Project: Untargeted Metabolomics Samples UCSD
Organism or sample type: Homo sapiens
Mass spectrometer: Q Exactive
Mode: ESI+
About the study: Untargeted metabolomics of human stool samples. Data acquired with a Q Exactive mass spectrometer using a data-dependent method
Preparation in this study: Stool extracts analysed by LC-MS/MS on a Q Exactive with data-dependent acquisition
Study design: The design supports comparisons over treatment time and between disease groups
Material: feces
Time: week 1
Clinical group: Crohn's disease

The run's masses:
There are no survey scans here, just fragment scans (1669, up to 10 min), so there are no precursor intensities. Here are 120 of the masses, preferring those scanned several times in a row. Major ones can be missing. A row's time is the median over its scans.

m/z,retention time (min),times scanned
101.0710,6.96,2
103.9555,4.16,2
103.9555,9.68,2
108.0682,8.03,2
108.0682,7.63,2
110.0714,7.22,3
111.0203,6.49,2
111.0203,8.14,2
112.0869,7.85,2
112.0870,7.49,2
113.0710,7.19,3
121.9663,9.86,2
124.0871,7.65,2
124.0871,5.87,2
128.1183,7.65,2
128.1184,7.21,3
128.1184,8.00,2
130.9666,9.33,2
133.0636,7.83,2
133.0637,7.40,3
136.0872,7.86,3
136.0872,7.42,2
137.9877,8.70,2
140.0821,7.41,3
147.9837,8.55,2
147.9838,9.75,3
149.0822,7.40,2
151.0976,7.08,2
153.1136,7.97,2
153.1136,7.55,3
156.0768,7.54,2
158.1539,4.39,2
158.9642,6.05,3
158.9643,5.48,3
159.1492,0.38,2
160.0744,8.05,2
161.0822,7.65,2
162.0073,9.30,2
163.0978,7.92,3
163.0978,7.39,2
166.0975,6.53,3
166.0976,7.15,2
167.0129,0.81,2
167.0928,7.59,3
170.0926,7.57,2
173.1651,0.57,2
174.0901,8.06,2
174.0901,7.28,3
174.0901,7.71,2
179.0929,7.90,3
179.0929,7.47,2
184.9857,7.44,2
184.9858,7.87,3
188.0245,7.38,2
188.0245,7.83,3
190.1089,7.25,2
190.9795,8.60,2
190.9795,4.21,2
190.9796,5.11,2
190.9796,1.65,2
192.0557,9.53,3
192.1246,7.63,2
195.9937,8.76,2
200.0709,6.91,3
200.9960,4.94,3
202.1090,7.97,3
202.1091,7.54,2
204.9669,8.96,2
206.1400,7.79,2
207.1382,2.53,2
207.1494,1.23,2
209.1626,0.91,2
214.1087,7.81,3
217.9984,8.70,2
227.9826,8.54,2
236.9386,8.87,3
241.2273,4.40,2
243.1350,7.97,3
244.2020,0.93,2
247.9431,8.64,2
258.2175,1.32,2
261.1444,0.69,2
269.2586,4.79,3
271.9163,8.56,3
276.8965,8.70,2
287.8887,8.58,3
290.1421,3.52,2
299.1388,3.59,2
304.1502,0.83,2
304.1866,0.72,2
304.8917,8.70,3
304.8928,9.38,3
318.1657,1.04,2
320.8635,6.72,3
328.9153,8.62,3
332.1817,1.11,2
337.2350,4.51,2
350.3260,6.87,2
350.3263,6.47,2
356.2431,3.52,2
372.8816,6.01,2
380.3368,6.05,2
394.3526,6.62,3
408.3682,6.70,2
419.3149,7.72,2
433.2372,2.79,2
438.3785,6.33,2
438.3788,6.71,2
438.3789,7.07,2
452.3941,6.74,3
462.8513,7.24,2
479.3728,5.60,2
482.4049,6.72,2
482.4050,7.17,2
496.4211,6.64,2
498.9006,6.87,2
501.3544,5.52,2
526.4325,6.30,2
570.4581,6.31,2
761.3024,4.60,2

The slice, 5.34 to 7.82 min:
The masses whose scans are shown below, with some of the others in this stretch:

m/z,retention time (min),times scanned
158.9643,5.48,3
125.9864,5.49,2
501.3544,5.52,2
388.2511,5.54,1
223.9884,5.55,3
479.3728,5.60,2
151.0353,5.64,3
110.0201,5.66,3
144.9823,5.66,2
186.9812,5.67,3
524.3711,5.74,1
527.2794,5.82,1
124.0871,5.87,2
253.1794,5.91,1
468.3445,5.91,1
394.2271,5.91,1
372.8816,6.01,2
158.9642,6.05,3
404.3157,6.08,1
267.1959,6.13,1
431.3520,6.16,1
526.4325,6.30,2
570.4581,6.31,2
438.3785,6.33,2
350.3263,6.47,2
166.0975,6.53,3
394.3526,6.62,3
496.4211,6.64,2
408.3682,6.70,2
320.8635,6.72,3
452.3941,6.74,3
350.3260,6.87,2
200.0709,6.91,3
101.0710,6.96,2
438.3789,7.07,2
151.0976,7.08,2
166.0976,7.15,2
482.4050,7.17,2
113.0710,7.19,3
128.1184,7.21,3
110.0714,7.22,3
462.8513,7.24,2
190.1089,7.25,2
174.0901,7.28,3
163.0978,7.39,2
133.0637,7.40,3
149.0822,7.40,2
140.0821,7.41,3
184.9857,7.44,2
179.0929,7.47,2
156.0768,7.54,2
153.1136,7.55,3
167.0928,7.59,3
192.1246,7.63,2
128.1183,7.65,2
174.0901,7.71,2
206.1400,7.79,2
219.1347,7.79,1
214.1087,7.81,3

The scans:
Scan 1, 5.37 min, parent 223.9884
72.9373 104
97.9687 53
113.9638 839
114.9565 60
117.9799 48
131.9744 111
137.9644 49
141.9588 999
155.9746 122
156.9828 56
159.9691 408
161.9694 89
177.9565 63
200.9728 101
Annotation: Likely inorganic or metal-containing ion. Confidence 0.80.

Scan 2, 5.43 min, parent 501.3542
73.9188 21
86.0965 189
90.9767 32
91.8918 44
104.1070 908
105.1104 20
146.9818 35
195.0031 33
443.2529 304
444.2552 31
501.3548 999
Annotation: Low-mass fragments fit 104.1070 C5H14NO+, 86.0965 C5H12N+. Often a marker: 104.1070 (choline), 86.0965 (leucine or isoleucine immonium); isomers are possible.

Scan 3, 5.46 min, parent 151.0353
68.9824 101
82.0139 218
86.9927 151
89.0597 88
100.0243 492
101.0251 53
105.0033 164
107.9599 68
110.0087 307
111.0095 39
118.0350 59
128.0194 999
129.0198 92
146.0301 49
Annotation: Probably not a sample metabolite as such: magnesium adduct ion, MgC5H7N2O2+. Confidence 0.79.

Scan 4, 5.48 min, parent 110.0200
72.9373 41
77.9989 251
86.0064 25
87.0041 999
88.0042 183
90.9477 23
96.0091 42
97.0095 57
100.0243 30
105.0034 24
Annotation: Likely inorganic or metal-containing ion. Confidence 0.91.

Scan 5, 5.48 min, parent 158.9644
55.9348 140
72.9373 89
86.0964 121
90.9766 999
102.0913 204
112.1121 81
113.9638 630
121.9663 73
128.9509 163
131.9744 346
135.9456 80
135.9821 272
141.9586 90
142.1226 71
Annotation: Likely salt cluster ion. Confidence 0.80.

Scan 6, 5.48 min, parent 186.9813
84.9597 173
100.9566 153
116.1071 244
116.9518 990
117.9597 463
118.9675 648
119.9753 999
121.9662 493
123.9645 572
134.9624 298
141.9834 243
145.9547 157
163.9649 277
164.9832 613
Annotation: Likely inorganic or metal-containing ion. Confidence 0.80.

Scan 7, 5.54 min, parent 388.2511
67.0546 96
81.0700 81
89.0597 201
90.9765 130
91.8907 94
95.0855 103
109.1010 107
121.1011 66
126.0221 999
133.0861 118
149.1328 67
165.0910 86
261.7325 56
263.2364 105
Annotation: Tentative composition C20H38NO4S+. Confidence 0.85. Class: Fatty Acyls.
Peak assignments: 67.0546 C5H7+; 81.0700 C6H9+; 95.0855 C7H11+; 109.1010 C8H13+; 121.1011 C9H13+; 126.0221 C2H8NO3S+; 149.1328 C11H17+; 165.0910 C10H13O2+; 263.2364 C18H31O+ (C2H7NO3S lost)

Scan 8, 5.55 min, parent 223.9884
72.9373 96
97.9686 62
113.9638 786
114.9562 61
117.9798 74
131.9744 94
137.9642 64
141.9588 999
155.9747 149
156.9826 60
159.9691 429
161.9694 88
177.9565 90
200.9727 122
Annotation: Likely inorganic or metal-containing ion. Confidence 0.80.

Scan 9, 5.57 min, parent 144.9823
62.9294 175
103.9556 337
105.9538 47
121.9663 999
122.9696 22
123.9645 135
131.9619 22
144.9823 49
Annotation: Likely inorganic or metal-containing ion. Confidence 0.80.

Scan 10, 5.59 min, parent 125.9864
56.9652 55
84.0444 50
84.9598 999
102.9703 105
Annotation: Probably not a sample metabolite as such: calcium adduct ion, CaC3H4NO2+. Confidence 0.65.

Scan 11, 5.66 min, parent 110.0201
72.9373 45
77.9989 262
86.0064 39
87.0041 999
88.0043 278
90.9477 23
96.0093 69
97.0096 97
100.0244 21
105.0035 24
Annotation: Likely inorganic or metal-containing ion. Confidence 0.91.

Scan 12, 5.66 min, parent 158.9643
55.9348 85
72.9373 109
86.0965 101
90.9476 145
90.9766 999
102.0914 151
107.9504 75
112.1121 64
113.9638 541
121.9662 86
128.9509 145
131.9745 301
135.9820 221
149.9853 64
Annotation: Likely salt cluster ion. Confidence 0.80.

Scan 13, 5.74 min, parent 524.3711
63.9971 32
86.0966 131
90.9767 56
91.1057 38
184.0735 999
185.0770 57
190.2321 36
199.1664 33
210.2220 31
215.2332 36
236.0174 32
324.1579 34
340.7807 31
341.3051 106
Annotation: The ion is C26H55NO7P+. Confidence 1.00. Class: Glycerophospholipids.
Peak assignments: 86.0966 C5H12N+; 184.0735 C5H15NO4P+; 341.3051 C21H41O3+ (C5H14NO4P lost)

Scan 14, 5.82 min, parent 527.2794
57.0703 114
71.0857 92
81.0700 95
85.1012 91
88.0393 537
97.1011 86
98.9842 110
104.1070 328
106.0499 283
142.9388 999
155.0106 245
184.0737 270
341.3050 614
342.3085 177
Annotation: Low-mass fragments fit 106.0499 C3H8NO3+, 104.1070 C5H14NO+, 97.1011 C7H13+, 88.0393 C3H6NO2+, 85.1012 C6H13+, 81.0700 C6H9+, 71.0857 C5H11+, 57.0703 C4H9+. Often a marker: 104.1070 (choline); isomers are possible.

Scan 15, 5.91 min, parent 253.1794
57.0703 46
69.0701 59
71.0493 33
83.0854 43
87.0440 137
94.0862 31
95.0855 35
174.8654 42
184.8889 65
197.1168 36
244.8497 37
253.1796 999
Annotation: The ion is C15H25O3+. Confidence 0.91.
Structure candidates for C15H24O3 [M+H]+, most likely first: CC1=CC(OC2CC(C)CCC2C(C)C)OC1=O, p=10%; something else, p=90%
Peak assignments: 57.0703 C4H9+ (C11H16O3 lost); 69.0701 C5H9+ (C10H16O3 lost); 71.0493 C4H7O+ (C11H18O2 lost); 83.0854 C6H11+ (C9H14O3 lost); 87.0440 C4H7O2+ (C11H18O lost); 95.0855 C7H11+ (C8H14O3 lost); 197.1168 C11H17O3+ (C4H8 lost); 253.1796 precursor

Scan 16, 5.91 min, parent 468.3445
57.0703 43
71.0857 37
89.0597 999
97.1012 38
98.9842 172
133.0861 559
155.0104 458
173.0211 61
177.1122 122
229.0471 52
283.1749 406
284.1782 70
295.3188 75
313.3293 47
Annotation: The ion is C23H51NO6P+. Confidence 1.00. Class: Glycerophospholipids.
Peak assignments: 57.0703 C4H9+; 98.9842 H4O4P+; 155.0104 C3H8O5P+; 173.0211 C3H10O6P+

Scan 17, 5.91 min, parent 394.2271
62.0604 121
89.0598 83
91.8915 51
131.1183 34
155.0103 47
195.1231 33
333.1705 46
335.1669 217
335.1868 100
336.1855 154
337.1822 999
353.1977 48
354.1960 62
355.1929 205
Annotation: Low-mass fragments fit 89.0598 C4H9O2+, 62.0604 C2H8NO+.

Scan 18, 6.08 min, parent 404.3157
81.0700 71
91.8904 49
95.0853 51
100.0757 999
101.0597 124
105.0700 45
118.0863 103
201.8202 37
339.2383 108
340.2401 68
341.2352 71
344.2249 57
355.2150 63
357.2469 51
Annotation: Ion C25H42NO3+, likely [M+H]+ of C25H41NO3; structure open. Confidence 0.71.
Peak assignments: 81.0700 C6H9+; 95.0853 C7H11+; 100.0757 C5H10NO+; 101.0597 C5H9O2+; 105.0700 C8H9+; 118.0863 C5H12NO2+

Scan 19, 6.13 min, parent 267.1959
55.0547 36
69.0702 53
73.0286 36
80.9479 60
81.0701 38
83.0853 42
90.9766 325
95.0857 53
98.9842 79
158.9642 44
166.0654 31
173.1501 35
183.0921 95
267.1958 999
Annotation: Low-mass fragments fit 95.0857 C7H11+, 83.0853 C6H11+, 81.0701 C6H9+, 73.0286 C3H5O2+, 69.0702 C5H9+, 55.0547 C4H7+.

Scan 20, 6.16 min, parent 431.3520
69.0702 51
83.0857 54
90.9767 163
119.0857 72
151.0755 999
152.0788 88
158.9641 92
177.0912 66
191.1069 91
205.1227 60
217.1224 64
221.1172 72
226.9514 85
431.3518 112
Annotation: The ion is C28H47O3+. Confidence 0.97. Class: Prenol lipids.
Peak assignments: 69.0702 C5H9+; 83.0857 C6H11+; 119.0857 C9H11+; 151.0755 C9H11O2+; 177.0912 C11H13O2+; 191.1069 C12H15O2+; 205.1227 C13H17O2+; 217.1224 C14H17O2+; 221.1172 C13H17O3+; 431.3518 precursor

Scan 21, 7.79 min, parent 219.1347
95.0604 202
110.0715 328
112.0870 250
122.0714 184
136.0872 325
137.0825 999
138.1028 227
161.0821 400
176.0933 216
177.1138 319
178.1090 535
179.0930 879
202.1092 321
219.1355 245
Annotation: The ion is C10H15N6+. Confidence 0.97.
Peak assignments: 95.0604 C5H7N2+ (C5H8N4 lost); 110.0715 C5H8N3+ (C5H7N3 lost); 112.0870 C5H10N3+ (C5H5N3 lost); 122.0714 C6H8N3+ (C4H7N3 lost); 136.0872 C7H10N3+ (C3H5N3 lost); 137.0825 C6H9N4+ (C4H6N2 lost); 138.1028 C7H12N3+ (C3H3N3 lost); 161.0821 C8H9N4+ (C2H6N2 lost); 176.0933 C8H10N5+ (C2H5N lost); 178.1090 C8H12N5+ (C2H3N lost); 202.1092 C10H12N5+ (NH3 lost); 219.1355 precursor

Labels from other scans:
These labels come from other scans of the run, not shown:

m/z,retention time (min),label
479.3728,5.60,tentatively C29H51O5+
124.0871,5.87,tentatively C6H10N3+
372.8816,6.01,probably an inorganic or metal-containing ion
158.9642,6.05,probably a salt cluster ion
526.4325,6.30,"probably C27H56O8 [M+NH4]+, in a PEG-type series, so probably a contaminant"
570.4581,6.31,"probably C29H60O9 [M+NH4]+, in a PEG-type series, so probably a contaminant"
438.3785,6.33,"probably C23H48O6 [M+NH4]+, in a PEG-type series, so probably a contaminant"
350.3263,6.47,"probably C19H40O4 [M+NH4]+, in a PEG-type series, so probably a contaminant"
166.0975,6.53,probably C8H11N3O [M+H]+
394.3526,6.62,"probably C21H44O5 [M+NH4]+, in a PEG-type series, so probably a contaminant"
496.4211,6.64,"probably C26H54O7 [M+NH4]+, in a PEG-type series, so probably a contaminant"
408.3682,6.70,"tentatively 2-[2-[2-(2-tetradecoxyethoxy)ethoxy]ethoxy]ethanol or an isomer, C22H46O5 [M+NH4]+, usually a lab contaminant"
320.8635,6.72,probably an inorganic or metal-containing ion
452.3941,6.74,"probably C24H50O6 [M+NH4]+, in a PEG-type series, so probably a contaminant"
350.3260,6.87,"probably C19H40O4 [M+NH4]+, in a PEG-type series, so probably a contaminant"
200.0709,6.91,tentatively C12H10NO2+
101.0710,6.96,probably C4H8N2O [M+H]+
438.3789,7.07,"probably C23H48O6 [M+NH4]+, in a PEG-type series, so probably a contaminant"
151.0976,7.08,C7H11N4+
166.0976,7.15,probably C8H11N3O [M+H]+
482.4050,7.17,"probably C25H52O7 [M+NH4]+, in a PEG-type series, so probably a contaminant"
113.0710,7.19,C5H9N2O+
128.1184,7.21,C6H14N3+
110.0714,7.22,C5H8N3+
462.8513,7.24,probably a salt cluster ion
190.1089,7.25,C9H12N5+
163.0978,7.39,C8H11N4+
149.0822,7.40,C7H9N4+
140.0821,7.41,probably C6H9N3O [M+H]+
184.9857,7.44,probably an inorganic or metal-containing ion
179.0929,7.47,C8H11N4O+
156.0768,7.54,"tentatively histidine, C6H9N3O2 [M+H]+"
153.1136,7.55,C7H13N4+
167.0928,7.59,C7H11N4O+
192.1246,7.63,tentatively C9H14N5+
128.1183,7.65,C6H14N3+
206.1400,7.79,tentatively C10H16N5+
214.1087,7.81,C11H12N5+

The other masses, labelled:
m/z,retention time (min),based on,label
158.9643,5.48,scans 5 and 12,probably a salt cluster ion
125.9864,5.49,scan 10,probably a calcium adduct ion
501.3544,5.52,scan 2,unknown
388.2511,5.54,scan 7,tentatively C20H38NO4S+
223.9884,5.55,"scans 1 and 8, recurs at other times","probably an inorganic or metal-containing ion (perhaps background, or a peak's tail)"
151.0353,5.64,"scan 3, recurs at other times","probably a magnesium adduct ion (perhaps background, or a peak's tail)"
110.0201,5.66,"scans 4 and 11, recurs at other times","probably an inorganic or metal-containing ion (perhaps background, or a peak's tail)"
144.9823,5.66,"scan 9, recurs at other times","probably an inorganic or metal-containing ion (perhaps background, or a peak's tail)"
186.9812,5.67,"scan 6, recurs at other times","probably an inorganic or metal-containing ion (perhaps background, or a peak's tail)"
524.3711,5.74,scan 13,C26H55NO7P+
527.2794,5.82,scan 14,unknown
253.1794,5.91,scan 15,C15H25O3+
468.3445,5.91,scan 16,C23H51NO6P+
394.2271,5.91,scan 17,unknown
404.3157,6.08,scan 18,probably C25H41NO3 [M+H]+
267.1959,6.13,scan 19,unknown
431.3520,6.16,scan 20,C28H47O3+
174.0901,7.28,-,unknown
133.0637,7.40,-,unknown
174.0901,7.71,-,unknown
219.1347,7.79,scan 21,C10H15N6+